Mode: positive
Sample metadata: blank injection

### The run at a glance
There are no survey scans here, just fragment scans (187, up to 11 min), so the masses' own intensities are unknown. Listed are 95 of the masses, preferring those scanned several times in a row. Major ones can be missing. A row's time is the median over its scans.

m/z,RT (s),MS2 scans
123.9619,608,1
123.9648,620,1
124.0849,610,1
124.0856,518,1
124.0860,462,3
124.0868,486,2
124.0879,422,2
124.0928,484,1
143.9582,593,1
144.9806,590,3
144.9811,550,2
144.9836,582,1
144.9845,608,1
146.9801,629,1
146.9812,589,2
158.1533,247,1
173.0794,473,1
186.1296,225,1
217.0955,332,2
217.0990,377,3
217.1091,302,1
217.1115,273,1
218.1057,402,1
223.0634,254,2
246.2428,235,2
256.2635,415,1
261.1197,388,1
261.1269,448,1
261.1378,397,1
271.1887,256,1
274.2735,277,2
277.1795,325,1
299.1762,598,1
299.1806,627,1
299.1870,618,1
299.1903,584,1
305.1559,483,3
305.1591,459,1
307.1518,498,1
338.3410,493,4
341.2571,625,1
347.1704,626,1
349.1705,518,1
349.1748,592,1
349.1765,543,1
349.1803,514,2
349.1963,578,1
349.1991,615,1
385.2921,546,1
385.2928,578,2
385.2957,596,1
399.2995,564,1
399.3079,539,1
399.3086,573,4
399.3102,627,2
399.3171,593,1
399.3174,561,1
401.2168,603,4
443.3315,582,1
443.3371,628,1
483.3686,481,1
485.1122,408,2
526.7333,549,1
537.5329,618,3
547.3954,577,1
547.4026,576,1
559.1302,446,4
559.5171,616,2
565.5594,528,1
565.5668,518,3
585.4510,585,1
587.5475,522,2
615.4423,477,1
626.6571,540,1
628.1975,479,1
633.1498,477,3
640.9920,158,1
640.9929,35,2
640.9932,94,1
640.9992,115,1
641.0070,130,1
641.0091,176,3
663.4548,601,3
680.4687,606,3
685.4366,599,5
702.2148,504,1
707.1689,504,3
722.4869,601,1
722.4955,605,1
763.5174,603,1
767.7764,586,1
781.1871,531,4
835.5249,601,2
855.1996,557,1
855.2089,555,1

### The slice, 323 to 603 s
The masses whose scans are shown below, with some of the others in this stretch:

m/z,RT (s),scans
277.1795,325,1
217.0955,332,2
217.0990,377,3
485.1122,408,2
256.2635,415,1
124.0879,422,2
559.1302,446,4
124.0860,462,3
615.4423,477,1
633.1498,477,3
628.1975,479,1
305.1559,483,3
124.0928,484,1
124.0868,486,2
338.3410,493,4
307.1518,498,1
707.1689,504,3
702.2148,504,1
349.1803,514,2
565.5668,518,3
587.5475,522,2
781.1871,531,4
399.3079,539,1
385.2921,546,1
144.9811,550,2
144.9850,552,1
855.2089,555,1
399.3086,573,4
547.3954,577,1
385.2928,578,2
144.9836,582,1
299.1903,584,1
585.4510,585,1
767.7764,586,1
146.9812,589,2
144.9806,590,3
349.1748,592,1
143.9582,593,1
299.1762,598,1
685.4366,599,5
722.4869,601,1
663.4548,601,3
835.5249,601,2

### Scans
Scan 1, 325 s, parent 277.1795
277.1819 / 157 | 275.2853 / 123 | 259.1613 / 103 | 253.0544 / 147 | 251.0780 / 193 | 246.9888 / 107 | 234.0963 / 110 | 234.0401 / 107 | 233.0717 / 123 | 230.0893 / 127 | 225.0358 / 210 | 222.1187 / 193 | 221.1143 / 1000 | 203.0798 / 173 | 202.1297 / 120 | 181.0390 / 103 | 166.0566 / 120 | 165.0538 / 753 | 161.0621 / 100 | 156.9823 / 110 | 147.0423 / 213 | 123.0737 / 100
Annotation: Best ion formula, uncertain: C17H25O3+. Some main peaks are unassigned, so the spectrum may be mixed.

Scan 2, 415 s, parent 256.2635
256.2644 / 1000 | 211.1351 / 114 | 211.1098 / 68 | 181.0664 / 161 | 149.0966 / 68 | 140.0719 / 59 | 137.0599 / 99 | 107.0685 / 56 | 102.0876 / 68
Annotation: Best ion formula, uncertain: C16H34NO+. This scan alone may not settle the call.

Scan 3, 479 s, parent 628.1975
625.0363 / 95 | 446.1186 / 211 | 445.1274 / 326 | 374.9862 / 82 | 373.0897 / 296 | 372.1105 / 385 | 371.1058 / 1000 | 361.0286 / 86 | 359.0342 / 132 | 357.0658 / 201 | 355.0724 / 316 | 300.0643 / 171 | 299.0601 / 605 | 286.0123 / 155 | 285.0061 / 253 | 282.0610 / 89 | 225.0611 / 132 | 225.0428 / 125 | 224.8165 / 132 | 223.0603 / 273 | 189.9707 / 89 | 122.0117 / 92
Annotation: Likely siloxane background ion. This scan alone may not settle the call. Confidence 0.93.

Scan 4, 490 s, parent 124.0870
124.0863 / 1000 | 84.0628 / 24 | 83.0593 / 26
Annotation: The ion is C6H10N3+. This scan alone may not settle the call. Confidence 0.90.
Fragment ions: m/z 83.0593 C4H7N2+ (C2H3N lost) | m/z 124.0863 precursor

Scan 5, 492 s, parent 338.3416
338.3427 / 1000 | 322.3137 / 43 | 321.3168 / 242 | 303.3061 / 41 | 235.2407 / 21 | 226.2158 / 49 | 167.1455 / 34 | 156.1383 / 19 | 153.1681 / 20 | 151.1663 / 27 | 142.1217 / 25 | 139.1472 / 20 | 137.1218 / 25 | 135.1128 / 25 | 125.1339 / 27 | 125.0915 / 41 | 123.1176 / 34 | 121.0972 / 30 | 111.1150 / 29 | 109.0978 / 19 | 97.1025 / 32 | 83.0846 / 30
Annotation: The ion is C22H44NO+.

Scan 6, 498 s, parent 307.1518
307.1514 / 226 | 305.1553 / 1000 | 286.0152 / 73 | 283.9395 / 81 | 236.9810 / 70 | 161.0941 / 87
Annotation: Best ion formula, uncertain: C15H24NaO5+. Some main peaks are unassigned, so the spectrum may be mixed.

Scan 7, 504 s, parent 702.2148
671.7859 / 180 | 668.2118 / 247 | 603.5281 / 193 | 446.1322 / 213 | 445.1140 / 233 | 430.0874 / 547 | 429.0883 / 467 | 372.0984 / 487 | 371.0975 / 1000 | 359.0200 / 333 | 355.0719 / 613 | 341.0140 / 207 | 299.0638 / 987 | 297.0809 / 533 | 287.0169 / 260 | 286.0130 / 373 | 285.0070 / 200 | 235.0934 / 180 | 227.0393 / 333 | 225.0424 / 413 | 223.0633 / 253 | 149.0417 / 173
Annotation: Likely siloxane background ion. This scan alone may not settle the call. Confidence 0.93.

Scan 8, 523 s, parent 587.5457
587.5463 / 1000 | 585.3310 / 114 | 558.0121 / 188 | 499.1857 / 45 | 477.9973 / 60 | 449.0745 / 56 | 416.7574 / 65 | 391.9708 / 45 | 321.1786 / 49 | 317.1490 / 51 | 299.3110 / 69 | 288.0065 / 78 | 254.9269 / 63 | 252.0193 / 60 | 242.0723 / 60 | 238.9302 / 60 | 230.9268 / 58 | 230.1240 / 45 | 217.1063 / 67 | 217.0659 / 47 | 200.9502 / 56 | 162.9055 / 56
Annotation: Best ion formula, uncertain: C36H72N2NaO2+. This ion alone may not settle the call.

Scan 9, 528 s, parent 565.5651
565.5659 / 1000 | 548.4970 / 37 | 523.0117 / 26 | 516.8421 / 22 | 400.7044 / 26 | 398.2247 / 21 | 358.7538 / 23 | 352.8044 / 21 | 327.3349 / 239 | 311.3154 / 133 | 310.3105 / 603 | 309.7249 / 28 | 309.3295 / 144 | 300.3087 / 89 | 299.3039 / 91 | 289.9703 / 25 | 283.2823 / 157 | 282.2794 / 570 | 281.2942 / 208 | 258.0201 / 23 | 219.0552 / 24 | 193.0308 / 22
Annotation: Tentatively N-[2-(hexadecanoylamino)ethyl]octadecanamide, CCCCCCCCCCCCCCCCCC(=O)NCCNC(=O)CCCCCCCCCCCCCCC or a related isomer (C36H72N2O2, [M+H]+). This scan alone may not settle the call. Confidence 0.69.
Fragment ions: m/z 281.2942 C18H37N2+ | m/z 282.2794 C18H36NO+ | m/z 299.3039 C18H39N2O+ | m/z 310.3105 C20H40NO+ | m/z 327.3349 C20H43N2O+ | m/z 565.5659 precursor

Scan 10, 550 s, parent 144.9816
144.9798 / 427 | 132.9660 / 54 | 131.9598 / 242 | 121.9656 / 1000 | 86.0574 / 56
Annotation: C2H7ClO3P+; most likely C2H6ClO3P as [M+H]+. No structure assigned. Some main peaks are unassigned, so the spectrum may be mixed.

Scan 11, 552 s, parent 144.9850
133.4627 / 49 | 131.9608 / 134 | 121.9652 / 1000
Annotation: Likely inorganic or metal-containing ion. This scan alone may not settle the call. Confidence 0.62.

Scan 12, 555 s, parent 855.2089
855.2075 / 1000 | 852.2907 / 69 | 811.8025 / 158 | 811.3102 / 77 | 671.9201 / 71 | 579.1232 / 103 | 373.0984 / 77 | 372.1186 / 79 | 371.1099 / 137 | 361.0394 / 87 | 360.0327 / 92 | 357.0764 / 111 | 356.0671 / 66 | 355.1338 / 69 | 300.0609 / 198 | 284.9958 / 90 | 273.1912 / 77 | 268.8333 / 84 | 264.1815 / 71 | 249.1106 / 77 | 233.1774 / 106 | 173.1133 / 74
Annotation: Best ion formula, uncertain: C42H40NaO18+. This scan alone may not settle the call.

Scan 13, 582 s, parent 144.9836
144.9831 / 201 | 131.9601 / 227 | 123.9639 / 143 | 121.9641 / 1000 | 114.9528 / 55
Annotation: Best ion formula, uncertain: C5H2N2NaS+. This scan alone may not settle the call. Some main peaks are unassigned, so the spectrum may be mixed.

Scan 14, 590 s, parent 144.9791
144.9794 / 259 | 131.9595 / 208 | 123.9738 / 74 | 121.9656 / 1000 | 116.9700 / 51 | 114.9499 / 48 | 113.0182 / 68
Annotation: Likely inorganic or metal-containing ion. This scan alone may not settle the call. Confidence 0.78.

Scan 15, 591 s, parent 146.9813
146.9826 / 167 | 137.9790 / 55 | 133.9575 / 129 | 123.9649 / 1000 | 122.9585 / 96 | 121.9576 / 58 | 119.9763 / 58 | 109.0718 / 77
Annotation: Likely inorganic or metal-containing ion. Confidence 0.80.

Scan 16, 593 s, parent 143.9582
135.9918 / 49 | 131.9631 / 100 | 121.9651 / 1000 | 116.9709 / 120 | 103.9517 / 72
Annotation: Likely inorganic or metal-containing ion. This scan alone may not settle the call. Confidence 0.78.

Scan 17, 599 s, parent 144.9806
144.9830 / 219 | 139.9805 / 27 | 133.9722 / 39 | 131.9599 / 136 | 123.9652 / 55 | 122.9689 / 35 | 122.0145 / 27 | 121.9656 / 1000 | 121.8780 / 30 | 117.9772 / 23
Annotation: Likely inorganic or metal-containing ion. Confidence 0.80.

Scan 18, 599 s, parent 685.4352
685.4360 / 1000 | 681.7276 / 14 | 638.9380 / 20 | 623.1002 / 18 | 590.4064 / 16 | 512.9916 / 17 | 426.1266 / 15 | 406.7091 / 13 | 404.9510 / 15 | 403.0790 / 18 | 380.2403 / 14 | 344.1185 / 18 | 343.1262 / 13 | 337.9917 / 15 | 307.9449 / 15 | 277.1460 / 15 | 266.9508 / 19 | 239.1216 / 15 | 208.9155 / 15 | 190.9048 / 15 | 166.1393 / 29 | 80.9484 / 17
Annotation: The ion is C42H63NaO4P+. This ion alone may not settle the call.

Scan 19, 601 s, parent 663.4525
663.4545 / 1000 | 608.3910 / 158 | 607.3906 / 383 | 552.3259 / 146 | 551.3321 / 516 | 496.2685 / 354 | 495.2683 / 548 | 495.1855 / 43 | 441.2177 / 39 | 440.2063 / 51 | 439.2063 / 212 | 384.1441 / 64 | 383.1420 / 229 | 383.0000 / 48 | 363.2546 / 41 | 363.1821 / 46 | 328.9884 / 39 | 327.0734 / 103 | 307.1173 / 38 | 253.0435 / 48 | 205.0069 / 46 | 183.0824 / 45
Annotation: The ion is C42H64O4P+. This scan alone may not settle the call.

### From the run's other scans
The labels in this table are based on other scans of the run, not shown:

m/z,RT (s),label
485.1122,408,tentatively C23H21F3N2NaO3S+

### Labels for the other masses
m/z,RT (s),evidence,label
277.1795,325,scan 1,tentatively C17H25O3+ (the spectrum may be mixed)
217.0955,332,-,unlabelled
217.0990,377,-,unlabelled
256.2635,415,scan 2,tentatively C16H34NO+
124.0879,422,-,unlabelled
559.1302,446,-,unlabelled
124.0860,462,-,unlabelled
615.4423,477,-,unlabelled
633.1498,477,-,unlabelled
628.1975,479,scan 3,probably a siloxane background ion
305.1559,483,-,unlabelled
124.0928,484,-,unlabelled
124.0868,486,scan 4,probably C6H10N3+
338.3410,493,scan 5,probably C22H44NO+
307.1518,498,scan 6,tentatively C15H24NaO5+ (the spectrum may be mixed)
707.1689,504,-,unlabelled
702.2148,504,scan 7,probably a siloxane background ion
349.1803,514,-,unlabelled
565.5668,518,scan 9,"tentatively N-[2-(hexadecanoylamino)ethyl]octadecanamide or an isomer, C36H72N2O2 [M+H]+, usually a lab contaminant"
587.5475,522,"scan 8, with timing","probably [M+Na]+ of the molecule that gives 565.5668 (tentatively N-[2-(hexadecanoylamino)ethyl]octadecanamide or an isomer), usually a lab contaminant"
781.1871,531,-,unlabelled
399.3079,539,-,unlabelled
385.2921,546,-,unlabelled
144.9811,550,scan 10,probably C2H6ClO3P [M+H]+ (the spectrum may be mixed)
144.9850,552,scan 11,probably an inorganic or metal-containing ion
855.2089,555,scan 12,tentatively C42H40NaO18+
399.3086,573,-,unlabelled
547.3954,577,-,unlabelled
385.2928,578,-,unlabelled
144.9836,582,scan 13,tentatively C5H2N2NaS+ (the spectrum may be mixed)
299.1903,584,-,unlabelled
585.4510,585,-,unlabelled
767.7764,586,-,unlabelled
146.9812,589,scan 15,probably an inorganic or metal-containing ion
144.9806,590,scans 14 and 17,probably an inorganic or metal-containing ion
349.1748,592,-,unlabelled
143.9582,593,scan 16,probably an inorganic or metal-containing ion
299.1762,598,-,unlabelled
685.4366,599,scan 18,probably C42H63NaO4P+
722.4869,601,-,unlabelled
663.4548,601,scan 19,probably C42H64O4P+
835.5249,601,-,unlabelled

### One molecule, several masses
- At 518 s, 2 masses probably come from one molecule, tentatively N-[2-(hexadecanoylamino)ethyl]octadecanamide or an isomer (C36H72N2O2), usually a lab contaminant: 565.5668 [M+H]+ and 587.5475 [M+Na]+.